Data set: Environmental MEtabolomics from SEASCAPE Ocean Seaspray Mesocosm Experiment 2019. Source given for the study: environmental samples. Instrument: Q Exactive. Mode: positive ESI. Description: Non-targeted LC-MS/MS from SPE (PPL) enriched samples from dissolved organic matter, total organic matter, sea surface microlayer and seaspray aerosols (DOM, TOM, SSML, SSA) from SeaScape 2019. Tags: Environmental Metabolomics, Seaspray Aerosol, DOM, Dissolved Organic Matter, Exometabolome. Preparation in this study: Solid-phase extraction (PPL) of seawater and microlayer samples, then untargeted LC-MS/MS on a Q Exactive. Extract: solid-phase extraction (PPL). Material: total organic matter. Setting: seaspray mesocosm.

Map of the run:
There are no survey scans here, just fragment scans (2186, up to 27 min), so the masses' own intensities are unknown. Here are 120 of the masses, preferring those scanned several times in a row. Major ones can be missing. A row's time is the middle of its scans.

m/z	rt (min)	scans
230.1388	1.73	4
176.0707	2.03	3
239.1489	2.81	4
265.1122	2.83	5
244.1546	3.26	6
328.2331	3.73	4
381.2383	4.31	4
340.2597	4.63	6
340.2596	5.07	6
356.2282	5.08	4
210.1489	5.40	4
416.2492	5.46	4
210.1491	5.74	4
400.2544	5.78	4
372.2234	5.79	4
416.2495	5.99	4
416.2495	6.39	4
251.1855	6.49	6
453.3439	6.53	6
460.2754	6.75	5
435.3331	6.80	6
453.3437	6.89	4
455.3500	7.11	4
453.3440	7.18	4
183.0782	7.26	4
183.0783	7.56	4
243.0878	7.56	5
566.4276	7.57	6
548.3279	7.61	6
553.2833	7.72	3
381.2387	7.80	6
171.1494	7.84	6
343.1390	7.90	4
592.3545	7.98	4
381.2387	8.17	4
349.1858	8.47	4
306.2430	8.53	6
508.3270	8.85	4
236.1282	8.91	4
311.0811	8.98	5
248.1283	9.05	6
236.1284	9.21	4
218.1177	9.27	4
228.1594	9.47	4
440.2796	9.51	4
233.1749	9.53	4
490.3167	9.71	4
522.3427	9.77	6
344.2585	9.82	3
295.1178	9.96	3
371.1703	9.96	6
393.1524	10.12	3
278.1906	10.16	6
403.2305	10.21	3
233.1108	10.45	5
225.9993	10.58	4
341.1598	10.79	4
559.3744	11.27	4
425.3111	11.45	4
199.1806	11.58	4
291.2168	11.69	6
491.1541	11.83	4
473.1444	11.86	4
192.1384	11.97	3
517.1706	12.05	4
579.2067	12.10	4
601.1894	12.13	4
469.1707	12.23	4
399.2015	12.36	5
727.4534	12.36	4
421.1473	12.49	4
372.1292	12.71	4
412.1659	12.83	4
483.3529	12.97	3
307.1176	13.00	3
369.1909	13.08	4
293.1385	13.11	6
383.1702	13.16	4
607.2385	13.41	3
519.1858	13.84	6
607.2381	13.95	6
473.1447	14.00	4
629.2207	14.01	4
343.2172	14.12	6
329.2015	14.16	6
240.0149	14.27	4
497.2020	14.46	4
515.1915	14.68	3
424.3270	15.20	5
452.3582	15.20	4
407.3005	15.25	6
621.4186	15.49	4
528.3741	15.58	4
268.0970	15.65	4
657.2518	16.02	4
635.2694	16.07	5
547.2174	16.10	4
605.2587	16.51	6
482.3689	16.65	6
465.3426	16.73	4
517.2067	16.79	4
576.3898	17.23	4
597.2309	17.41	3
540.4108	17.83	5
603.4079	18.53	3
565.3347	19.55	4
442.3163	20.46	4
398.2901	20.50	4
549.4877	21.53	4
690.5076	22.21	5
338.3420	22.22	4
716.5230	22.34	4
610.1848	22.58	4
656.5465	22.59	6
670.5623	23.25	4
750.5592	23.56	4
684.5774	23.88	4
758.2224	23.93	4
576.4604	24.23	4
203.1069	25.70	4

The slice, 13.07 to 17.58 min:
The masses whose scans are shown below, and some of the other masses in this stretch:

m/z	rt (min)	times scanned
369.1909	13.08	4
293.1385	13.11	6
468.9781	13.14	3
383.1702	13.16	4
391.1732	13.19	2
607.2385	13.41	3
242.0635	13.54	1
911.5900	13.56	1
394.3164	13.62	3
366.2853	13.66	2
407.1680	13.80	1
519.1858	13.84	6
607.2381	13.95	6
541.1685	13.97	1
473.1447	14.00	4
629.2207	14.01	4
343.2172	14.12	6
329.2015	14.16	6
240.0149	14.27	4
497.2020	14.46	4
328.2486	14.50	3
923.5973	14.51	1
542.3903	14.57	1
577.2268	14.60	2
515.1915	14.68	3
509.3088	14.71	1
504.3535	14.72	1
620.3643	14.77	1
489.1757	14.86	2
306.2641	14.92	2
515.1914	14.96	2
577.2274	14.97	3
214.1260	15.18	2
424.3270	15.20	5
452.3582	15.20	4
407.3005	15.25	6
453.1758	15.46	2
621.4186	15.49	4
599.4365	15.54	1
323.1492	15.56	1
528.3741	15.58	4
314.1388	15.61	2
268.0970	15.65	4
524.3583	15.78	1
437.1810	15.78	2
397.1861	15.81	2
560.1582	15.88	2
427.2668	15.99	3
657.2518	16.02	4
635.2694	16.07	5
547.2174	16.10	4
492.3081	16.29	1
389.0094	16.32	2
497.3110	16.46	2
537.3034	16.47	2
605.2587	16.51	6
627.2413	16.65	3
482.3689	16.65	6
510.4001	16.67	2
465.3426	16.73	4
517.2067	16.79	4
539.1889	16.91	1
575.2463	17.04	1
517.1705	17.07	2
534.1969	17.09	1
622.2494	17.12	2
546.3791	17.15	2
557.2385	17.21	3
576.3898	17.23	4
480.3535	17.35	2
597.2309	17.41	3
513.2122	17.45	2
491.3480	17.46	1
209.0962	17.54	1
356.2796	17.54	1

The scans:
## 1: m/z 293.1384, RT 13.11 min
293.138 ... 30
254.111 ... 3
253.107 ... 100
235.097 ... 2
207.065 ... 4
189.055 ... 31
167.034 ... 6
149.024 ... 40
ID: Tentative composition C16H21O5+. Confidence 0.78.
Fragment ions: m/z 293.138 C16H21O5+ precursor; m/z 253.107 C13H17O5+ (loss of C3H4); m/z 189.055 C11H9O3+; m/z 167.034 C8H7O4+; m/z 149.024 C8H5O3+

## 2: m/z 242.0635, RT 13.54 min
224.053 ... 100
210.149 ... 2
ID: Likely formula C14H11NOS ([M+H]+, ion C14H12NOS+). Confidence 0.83.
Fragment ions: m/z 224.053 C14H10NS+ (loss of H2O)
Possible structures for C14H11NOS [M+H]+ (probability): 1,3-benzothiazol-2-yl(phenyl)methanol, OC(c1ccccc1)c1nc2ccccc2s1 0.40; not listed 0.60

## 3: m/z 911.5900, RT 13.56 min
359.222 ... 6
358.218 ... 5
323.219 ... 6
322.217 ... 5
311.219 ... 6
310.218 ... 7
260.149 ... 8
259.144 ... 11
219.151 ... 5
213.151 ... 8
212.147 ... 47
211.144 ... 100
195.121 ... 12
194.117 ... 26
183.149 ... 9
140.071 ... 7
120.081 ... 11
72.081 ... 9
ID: Low-mass fragments fit 120.081 C8H10N+, 72.081 C4H10N+. No formula scored well. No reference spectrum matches.

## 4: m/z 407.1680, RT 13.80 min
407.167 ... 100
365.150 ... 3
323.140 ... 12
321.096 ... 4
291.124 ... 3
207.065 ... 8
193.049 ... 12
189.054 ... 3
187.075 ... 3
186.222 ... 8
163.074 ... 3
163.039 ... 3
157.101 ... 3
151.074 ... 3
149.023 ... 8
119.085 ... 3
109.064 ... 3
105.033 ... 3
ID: Tentative composition C19H28NaO8+. Confidence 0.65.
Fragment ions: m/z 407.167 C19H28NaO8+ precursor; m/z 207.065 C11H11O4+; m/z 193.049 C10H9O4+; m/z 189.054 C11H9O3+; m/z 187.075 C12H11O2+; m/z 163.039 C9H7O3+; m/z 157.101 C12H13+; m/z 149.023 C8H5O3+; m/z 119.085 C9H11+; m/z 109.064 C7H9O+; m/z 105.033 C7H5O+

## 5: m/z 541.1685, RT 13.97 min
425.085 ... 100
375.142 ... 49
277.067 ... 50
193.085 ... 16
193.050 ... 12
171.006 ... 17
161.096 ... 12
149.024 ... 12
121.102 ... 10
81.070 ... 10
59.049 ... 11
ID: Likely formula C26H30O11 ([M+Na]+, ion C26H30NaO11+). Confidence 0.95.
Fragment ions: m/z 425.085 C20H18NaO9+; m/z 375.142 C18H24NaO7+; m/z 277.067 C12H14NaO6+; m/z 193.085 C11H13O3+; m/z 193.050 C10H9O4+; m/z 161.096 C11H13O+; m/z 149.024 C8H5O3+; m/z 121.102 C9H13+; m/z 81.070 C6H9+; m/z 59.049 C3H7O+

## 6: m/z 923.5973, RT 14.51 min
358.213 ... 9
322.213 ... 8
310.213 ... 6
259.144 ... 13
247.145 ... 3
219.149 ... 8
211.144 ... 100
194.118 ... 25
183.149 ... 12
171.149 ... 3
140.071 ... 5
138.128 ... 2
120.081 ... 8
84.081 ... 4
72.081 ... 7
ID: Low-mass fragments fit 140.071 C7H10NO2+, 120.081 C8H10N+, 72.081 C4H10N+. No formula scored well. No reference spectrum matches.

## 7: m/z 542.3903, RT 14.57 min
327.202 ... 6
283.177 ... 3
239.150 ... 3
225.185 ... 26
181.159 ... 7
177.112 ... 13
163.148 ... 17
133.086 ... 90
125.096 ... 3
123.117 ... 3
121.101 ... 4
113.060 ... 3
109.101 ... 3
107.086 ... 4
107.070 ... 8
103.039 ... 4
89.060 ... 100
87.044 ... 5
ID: Likely formula C26H52O10 ([M+NH4]+, ion C26H56NO10+). Confidence 0.91.
Fragment ions: m/z 327.202 C14H31O8+; m/z 225.185 C14H25O2+; m/z 181.159 C12H21O+; m/z 177.112 C8H17O4+; m/z 163.148 C12H19+; m/z 133.086 C6H13O3+; m/z 107.086 C8H11+; m/z 107.070 C4H11O3+; m/z 103.039 C4H7O3+; m/z 89.060 C4H9O2+; m/z 87.044 C4H7O2+

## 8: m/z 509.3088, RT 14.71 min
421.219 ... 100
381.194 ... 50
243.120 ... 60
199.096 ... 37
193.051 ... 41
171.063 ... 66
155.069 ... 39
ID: Likely formula C26H46O8 ([M+Na]+, ion C26H46NaO8+). Another ion of the same compound would help confirm this. Confidence 0.91.
Fragment ions: m/z 421.219 C21H34NaO7+ (loss of C5H12O); m/z 243.120 C10H20NaO5+; m/z 199.096 C10H15O4+; m/z 171.063 C6H12NaO4+

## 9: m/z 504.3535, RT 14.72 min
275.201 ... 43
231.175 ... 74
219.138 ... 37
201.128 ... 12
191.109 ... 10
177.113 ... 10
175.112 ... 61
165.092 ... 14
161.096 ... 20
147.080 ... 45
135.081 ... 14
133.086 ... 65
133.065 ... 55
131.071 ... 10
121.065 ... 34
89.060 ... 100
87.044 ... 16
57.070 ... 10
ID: Elutes with scan 8, and together they fit one molecule, C26H46O8, as [M+Na]+ there and [M+NH4]+ here. So this ion is probably C26H50NO8+.
Fragment ions: m/z 275.201 C18H27O2+; m/z 231.175 C16H23O+; m/z 219.138 C14H19O2+; m/z 201.128 C14H17O+; m/z 175.112 C12H15O+; m/z 165.092 C10H13O2+; m/z 161.096 C11H13O+; m/z 147.080 C10H11O+; m/z 135.081 C9H11O+; m/z 133.086 C6H13O3+; m/z 133.065 C9H9O+; m/z 131.071 C6H11O3+; m/z 121.065 C8H9O+; m/z 89.060 C4H9O2+; m/z 87.044 C4H7O2+; m/z 57.070 C4H9+

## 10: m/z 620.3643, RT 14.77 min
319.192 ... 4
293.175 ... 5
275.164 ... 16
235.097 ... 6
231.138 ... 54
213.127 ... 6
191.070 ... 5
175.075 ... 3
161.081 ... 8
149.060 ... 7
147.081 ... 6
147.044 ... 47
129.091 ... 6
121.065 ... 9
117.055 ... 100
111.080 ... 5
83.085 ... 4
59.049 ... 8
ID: Likely formula C30H50O12 ([M+NH4]+, ion C30H54NO12+). Confidence 0.99.
Fragment ions: m/z 293.175 C17H25O4+; m/z 275.164 C17H23O3+; m/z 235.097 C13H15O4+; m/z 231.138 C15H19O2+; m/z 213.127 C15H17O+; m/z 191.070 C11H11O3+; m/z 161.081 C7H13O4+; m/z 149.060 C9H9O2+; m/z 147.081 C10H11O+; m/z 147.044 C9H7O2+; m/z 129.091 C7H13O2+; m/z 121.065 C8H9O+; m/z 117.055 C5H9O3+; m/z 111.080 C7H11O+; m/z 59.049 C3H7O+

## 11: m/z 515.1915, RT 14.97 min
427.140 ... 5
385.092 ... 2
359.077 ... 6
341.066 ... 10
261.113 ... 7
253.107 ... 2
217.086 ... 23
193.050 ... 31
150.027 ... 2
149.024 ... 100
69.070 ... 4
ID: Tentative composition C27H31O10+. Confidence 0.57.
Fragment ions: m/z 427.140 C23H23O8+ (loss of C4H8O2); m/z 359.077 C18H15O8+; m/z 341.066 C18H13O7+; m/z 261.113 C15H17O4+; m/z 217.086 C13H13O3+; m/z 193.050 C10H9O4+; m/z 149.024 C8H5O3+

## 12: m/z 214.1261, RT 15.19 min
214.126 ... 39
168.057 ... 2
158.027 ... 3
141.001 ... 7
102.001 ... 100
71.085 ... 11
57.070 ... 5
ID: Ion formula C11H20NOS+; adduct and structure open. Confidence 1.00.
Fragment ions: m/z 214.126 C11H20NOS+ precursor; m/z 102.001 C3H4NOS+; m/z 71.085 C5H11+; m/z 57.070 C4H9+

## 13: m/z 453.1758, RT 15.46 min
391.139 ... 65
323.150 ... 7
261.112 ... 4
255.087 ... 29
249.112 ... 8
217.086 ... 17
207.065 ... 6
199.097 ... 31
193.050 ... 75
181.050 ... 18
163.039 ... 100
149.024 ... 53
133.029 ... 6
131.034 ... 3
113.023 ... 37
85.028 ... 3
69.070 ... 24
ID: Likely formula C22H28O10 ([M+H]+, ion C22H29O10+). Confidence 0.96.
Fragment ions: m/z 391.139 C20H23O8+ (loss of C2H6O2); m/z 323.150 C17H23O6+; m/z 255.087 C12H15O6+; m/z 249.112 C14H17O4+; m/z 217.086 C13H13O3+; m/z 207.065 C11H11O4+; m/z 199.097 C10H15O4+; m/z 193.050 C10H9O4+; m/z 181.050 C9H9O4+; m/z 163.039 C9H7O3+; m/z 149.024 C8H5O3+; m/z 133.029 C8H5O2+; m/z 113.023 C5H5O3+; m/z 69.070 C5H9+

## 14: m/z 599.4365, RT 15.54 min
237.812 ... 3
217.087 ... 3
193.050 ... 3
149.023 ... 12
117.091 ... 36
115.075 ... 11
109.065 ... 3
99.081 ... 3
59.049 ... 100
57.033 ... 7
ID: Putatively PPG (10) (C30H62O11, [M+H]+): C(C)(COC(C)COC(C)COC(C)COC(C)COC(C)COC(C)CO)OCC(C)OCC(C)OCC(C)O.
Fragment ions: m/z 117.091 C6H13O2+; m/z 115.075 C6H11O2+; m/z 99.081 C6H11O+; m/z 59.049 C3H7O+; m/z 57.033 C3H5O+

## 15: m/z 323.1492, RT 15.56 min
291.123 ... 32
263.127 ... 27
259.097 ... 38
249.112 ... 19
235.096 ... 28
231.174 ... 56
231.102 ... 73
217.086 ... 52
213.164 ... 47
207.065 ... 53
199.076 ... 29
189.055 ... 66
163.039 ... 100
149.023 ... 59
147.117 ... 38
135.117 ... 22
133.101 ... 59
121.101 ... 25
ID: Likely formula C17H22O6 ([M+H]+, ion C17H23O6+). Confidence 0.85.
Fragment ions: m/z 291.123 C16H19O5+ (loss of CH4O); m/z 263.127 C15H19O4+ (loss of C2H4O2); m/z 259.097 C15H15O4+; m/z 249.112 C14H17O4+ (loss of C3H6O2); m/z 235.096 C13H15O4+ (loss of C4H8O2); m/z 231.102 C14H15O3+ (loss of C3H8O3); m/z 217.086 C13H13O3+; m/z 207.065 C11H11O4+; m/z 189.055 C11H9O3+; m/z 163.039 C9H7O3+; m/z 149.023 C8H5O3+; m/z 147.117 C11H15+; m/z 135.117 C10H15+; m/z 133.101 C10H13+; m/z 121.101 C9H13+

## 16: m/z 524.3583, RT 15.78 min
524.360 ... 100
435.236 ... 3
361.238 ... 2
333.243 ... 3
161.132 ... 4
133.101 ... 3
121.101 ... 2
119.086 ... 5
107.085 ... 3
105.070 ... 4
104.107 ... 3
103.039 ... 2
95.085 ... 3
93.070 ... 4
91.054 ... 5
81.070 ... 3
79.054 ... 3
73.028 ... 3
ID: Ion formula C29H50NO7+; adduct and structure open. Confidence 0.99.
Fragment ions: m/z 524.360 C29H50NO7+ precursor; m/z 361.238 C22H33O4+; m/z 333.243 C21H33O3+; m/z 161.132 C12H17+; m/z 133.101 C10H13+; m/z 121.101 C9H13+; m/z 119.086 C9H11+; m/z 107.085 C8H11+; m/z 105.070 C8H9+; m/z 104.107 C5H14NO+; m/z 103.039 C4H7O3+; m/z 95.085 C7H11+; m/z 93.070 C7H9+; m/z 91.054 C7H7+; m/z 81.070 C6H9+; m/z 79.054 C6H7+; m/z 73.028 C3H5O2+

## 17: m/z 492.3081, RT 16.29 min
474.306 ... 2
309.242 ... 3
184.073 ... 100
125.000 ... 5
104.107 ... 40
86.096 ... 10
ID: Lipid: LPC 16:2 (C24H46NO7P, [M+H]+).
Fragment ions: m/z 184.073 C5H15NO4P+; m/z 125.000 C2H6O4P+; m/z 104.107 C5H14NO+; m/z 86.096 C5H12N+

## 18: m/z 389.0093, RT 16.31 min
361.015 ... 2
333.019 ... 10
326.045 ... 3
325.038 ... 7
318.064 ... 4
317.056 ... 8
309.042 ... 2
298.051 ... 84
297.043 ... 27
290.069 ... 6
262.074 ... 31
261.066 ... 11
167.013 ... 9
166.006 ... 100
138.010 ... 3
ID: Likely formula C18H10Cl2N2O4 ([M+H]+, ion C18H11Cl2N2O4+). Confidence 0.95.
Fragment ions: m/z 333.019 C16H11Cl2N2O2+ (loss of C2O2); m/z 325.038 C17H10ClN2O3+ (loss of CHClO); m/z 298.051 C16H11ClN2O2+•; m/z 297.043 C16H10ClN2O2+ (loss of C2HClO2); m/z 262.074 C16H10N2O2+•; m/z 261.066 C16H9N2O2+; m/z 166.006 C8H5ClNO+

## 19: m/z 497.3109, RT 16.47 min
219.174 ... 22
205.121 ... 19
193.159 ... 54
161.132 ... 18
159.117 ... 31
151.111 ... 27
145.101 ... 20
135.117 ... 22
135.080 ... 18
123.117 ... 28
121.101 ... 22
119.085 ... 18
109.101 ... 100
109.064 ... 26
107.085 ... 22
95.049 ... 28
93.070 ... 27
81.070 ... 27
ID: Ion formula C27H45O8+; adduct and structure open. Confidence 0.97.
Fragment ions: m/z 219.174 C15H23O+; m/z 193.159 C13H21O+; m/z 161.132 C12H17+; m/z 159.117 C12H15+; m/z 151.111 C10H15O+; m/z 145.101 C11H13+; m/z 135.117 C10H15+; m/z 135.080 C9H11O+; m/z 123.117 C9H15+; m/z 121.101 C9H13+; m/z 119.085 C9H11+; m/z 109.101 C8H13+; m/z 109.064 C7H9O+; m/z 107.085 C8H11+; m/z 95.049 C6H7O+; m/z 93.070 C7H9+; m/z 81.070 C6H9+

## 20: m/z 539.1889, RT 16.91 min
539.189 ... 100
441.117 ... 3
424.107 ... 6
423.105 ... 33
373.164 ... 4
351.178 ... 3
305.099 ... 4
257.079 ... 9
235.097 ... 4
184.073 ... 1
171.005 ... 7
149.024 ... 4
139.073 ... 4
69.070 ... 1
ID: Likely formula C27H32O10 ([M+Na]+, ion C27H32NaO10+). Confidence 0.97.
Fragment ions: m/z 539.189 C27H32NaO10+ precursor; m/z 423.105 C21H20NaO8+; m/z 373.164 C21H25O6+; m/z 305.099 C14H18NaO6+; m/z 257.079 C13H14NaO4+; m/z 235.097 C13H15O4+; m/z 149.024 C8H5O3+; m/z 139.073 C6H12NaO2+; m/z 69.070 C5H9+

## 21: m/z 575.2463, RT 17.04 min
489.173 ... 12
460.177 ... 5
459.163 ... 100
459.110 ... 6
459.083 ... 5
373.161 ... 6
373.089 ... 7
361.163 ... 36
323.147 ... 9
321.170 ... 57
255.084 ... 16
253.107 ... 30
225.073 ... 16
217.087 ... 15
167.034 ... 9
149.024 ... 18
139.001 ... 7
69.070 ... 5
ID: Likely formula C28H40O11 ([M+Na]+, ion C28H40NaO11+). Confidence 0.94.
Fragment ions: m/z 489.173 C23H30NaO10+ (loss of C5H10O); m/z 459.163 C22H28NaO9+; m/z 373.161 C19H26NaO6+; m/z 373.089 C17H18NaO8+; m/z 361.163 C18H26NaO6+; m/z 323.147 C15H24NaO6+; m/z 321.170 C18H25O5+; m/z 255.084 C10H16NaO6+; m/z 253.107 C13H17O5+; m/z 225.073 C9H14NaO5+; m/z 217.087 C13H13O3+; m/z 167.034 C8H7O4+; m/z 149.024 C8H5O3+; m/z 139.001 C4H4NaO4+; m/z 69.070 C5H9+

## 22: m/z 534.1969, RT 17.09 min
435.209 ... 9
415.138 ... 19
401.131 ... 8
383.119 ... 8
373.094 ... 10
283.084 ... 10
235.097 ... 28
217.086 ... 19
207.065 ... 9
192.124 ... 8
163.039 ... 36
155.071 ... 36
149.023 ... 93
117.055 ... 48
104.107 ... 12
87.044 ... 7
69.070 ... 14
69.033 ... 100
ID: Likely formula C26H28O11 ([M+NH4]+, ion C26H32NO11+). Confidence 0.93.
Fragment ions: m/z 415.138 C22H23O8+; m/z 283.084 C16H13NO4+•; m/z 235.097 C13H15O4+; m/z 217.086 C13H13O3+; m/z 207.065 C11H11O4+; m/z 192.124 C8H18NO4+; m/z 163.039 C9H7O3+; m/z 155.071 C8H11O3+; m/z 149.023 C8H5O3+; m/z 117.055 C5H9O3+; m/z 87.044 C4H7O2+; m/z 69.070 C5H9+; m/z 69.033 C4H5O+

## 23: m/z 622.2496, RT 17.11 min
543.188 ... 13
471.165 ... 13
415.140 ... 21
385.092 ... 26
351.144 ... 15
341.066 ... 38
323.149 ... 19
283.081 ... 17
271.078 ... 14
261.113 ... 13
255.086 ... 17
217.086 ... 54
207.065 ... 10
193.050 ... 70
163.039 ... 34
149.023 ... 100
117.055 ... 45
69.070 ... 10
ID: Likely formula C30H36O13 ([M+NH4]+, ion C30H40NO13+). Confidence 0.97.
Fragment ions: m/z 471.165 C25H27O9+; m/z 415.140 C22H23O8+; m/z 385.092 C20H17O8+; m/z 351.144 C18H23O7+; m/z 341.066 C18H13O7+; m/z 323.149 C17H23O6+; m/z 283.081 C13H15O7+; m/z 261.113 C15H17O4+; m/z 255.086 C12H15O6+; m/z 217.086 C13H13O3+; m/z 207.065 C11H11O4+; m/z 193.050 C10H9O4+; m/z 163.039 C9H7O3+; m/z 149.023 C8H5O3+; m/z 117.055 C5H9O3+; m/z 69.070 C5H9+

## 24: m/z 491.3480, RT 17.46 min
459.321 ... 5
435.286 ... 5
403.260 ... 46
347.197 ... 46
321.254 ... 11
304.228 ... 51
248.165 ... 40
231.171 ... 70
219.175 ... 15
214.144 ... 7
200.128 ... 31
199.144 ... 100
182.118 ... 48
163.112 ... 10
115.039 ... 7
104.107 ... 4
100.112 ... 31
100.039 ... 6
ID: Likely formula C28H46N2O5 ([M+H]+, ion C28H47N2O5+). Confidence 0.99.
Fragment ions: m/z 459.321 C27H43N2O4+ (loss of CH4O); m/z 435.286 C24H39N2O5+ (loss of C4H8); m/z 403.260 C23H35N2O4+ (loss of C5H12O); m/z 347.197 C19H27N2O4+; m/z 321.254 C19H33N2O2+; m/z 304.228 C19H30NO2+; m/z 248.165 C15H22NO2+; m/z 231.171 C11H23N2O3+; m/z 219.175 C15H23O+; m/z 214.144 C11H20NO3+; m/z 200.128 C10H18NO3+; m/z 199.144 C10H19N2O2+; m/z 182.118 C10H16NO2+; m/z 163.112 C11H15O+; m/z 115.039 C5H7O3+; m/z 104.107 C5H14NO+; m/z 100.112 C6H14N+; m/z 100.039 C4H6NO2+
Possible structures for C28H46N2O5 [M+H]+ (probability): COC(=O)CCC(=O)NCCCCCCNC(=O)CCc1cc(C(C)(C)C)c(O)c(C(C)(C)C)c1 (in silico) 0.13; not listed 0.87

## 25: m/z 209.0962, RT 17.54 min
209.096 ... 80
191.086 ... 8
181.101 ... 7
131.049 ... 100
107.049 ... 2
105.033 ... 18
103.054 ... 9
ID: Level 2: Chalcone | C15H12O | [M+H]+ | O=C(C=Cc1ccccc1)c1ccccc1.
Fragment ions: m/z 209.096 C15H13O+ precursor; m/z 191.086 C15H11+ (loss of H2O); m/z 181.101 C14H13+ (loss of CO); m/z 131.049 C9H7O+ (loss of C6H6); m/z 105.033 C7H5O+ benzoyl; m/z 103.054 C8H7+ (piece *C=Cc1ccccc1)

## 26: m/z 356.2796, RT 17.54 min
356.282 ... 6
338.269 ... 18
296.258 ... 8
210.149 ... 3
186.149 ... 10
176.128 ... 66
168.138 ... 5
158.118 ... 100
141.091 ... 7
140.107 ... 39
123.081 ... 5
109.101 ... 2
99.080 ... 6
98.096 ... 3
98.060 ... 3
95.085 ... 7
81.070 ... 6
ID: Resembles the [M+H]+ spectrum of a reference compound (CC(C)CC1NC(=O)CCCCCCCC(C)OC(=O)CC1O, m/z 328.2482); the precursor differs by +C2H4. (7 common, 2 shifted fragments) That gives C20H37NO4 ([M+H]+). The link is tentative.
Fragment ions: m/z 356.282 C20H38NO4+ precursor; m/z 338.269 C20H36NO3+ (loss of H2O); m/z 186.149 C10H20NO2+; m/z 176.128 C8H18NO3+; m/z 168.138 C10H18NO+; m/z 158.118 C8H16NO2+; m/z 140.107 C8H14NO+; m/z 123.081 C8H11O+

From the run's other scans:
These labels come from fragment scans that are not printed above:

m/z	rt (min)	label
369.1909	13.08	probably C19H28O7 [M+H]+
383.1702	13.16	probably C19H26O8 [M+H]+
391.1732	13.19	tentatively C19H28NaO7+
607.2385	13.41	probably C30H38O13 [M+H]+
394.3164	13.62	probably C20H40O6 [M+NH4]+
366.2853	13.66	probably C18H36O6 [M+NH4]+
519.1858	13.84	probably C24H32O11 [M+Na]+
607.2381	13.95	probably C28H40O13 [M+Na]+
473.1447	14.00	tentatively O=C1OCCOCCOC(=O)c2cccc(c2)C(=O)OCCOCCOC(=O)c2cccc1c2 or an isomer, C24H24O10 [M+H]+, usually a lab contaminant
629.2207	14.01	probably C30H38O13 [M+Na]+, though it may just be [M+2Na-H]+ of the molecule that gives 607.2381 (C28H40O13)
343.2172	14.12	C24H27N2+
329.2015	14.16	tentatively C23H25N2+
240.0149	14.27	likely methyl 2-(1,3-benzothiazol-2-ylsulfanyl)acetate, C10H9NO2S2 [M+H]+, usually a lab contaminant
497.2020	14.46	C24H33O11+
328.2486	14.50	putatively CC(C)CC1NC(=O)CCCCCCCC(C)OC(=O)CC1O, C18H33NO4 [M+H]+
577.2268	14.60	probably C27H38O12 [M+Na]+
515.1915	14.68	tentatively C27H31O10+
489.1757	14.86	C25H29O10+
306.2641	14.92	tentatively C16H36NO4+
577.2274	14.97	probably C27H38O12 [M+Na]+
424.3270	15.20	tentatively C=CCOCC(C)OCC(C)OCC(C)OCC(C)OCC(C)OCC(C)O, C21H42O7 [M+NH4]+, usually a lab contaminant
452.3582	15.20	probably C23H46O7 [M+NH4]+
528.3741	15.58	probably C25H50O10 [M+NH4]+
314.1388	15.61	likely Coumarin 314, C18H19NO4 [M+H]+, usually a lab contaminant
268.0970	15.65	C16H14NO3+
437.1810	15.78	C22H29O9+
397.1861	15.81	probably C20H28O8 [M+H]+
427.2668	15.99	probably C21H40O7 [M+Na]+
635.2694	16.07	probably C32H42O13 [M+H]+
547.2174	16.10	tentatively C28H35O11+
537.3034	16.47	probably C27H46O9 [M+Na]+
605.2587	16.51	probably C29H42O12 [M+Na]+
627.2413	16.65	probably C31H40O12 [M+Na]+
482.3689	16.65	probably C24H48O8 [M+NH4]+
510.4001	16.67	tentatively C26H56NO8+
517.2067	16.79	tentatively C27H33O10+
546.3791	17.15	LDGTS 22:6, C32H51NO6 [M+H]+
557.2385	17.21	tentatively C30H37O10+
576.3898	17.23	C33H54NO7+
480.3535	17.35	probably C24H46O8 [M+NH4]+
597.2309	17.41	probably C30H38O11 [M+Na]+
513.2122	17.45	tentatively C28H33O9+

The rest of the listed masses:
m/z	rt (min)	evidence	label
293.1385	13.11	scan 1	tentatively C16H21O5+
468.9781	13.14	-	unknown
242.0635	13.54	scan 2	probably C14H11NOS [M+H]+
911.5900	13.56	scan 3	unknown
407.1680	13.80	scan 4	tentatively C19H28NaO8+
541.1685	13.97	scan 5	probably C26H30O11 [M+Na]+
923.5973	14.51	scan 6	unknown
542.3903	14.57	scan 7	probably C26H52O10 [M+NH4]+
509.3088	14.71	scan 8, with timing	probably [M+Na]+ of the molecule that gives 504.3535 (C26H46O8)
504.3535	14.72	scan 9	probably C26H46O8 [M+NH4]+
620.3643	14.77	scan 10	probably C30H50O12 [M+NH4]+
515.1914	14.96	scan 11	tentatively C27H31O10+
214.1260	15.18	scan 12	C11H20NOS+
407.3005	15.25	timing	probably [M+H]+ of the molecule that gives 424.3270 (tentatively C=CCOCC(C)OCC(C)OCC(C)OCC(C)OCC(C)OCC(C)O), usually a lab contaminant
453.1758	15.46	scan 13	probably C22H28O10 [M+H]+
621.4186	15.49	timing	probably [M+Na]+ of the molecule that gives 599.4365 (putatively PPG (10)), usually a lab contaminant
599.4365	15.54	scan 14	putatively PPG (10), C30H62O11 [M+H]+, usually a lab contaminant
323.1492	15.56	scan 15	probably C17H22O6 [M+H]+
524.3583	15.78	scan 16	C29H50NO7+
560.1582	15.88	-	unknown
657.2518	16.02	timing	probably [M+Na]+ of the molecule that gives 635.2694 (C32H42O13)
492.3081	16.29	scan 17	LPC 16:2, C24H46NO7P [M+H]+
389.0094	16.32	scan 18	probably C18H10Cl2N2O4 [M+H]+
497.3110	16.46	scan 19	C27H45O8+
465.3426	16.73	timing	probably [M+H]+ of the molecule that gives 482.3689 (C24H48O8)
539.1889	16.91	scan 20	probably C27H32O10 [M+Na]+
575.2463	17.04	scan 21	probably C28H40O11 [M+Na]+
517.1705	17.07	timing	probably [M+H]+ of the molecule that gives 534.1969 (C26H28O11)
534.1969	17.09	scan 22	probably C26H28O11 [M+NH4]+
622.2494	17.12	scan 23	probably C30H36O13 [M+NH4]+
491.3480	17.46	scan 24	probably C28H46N2O5 [M+H]+
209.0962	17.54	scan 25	putatively Chalcone, C15H12O [M+H]+
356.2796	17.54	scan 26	probably C20H37NO4 [M+H]+

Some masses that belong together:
- At 14.72 min, 2 masses probably come from one molecule, C26H46O8: 504.3535 [M+NH4]+ and 509.3088 [M+Na]+.
- At 15.20 min, 2 masses probably come from one molecule, tentatively C=CCOCC(C)OCC(C)OCC(C)OCC(C)OCC(C)OCC(C)O (C21H42O7), usually a lab contaminant: 424.3270 [M+NH4]+ and 407.3005 [M+H]+.
- At 15.54 min, 2 masses probably come from one molecule, putatively PPG (10) (C30H62O11), usually a lab contaminant: 599.4365 [M+H]+ and 621.4186 [M+Na]+.
- At 16.07 min, 2 masses probably come from one molecule, C32H42O13: 635.2694 [M+H]+ and 657.2518 [M+Na]+.
- At 16.65 min, 2 masses probably come from one molecule, C24H48O8: 482.3689 [M+NH4]+ and 465.3426 [M+H]+.
- At 17.09 min, 2 masses probably come from one molecule, C26H28O11: 534.1969 [M+NH4]+ and 517.1705 [M+H]+.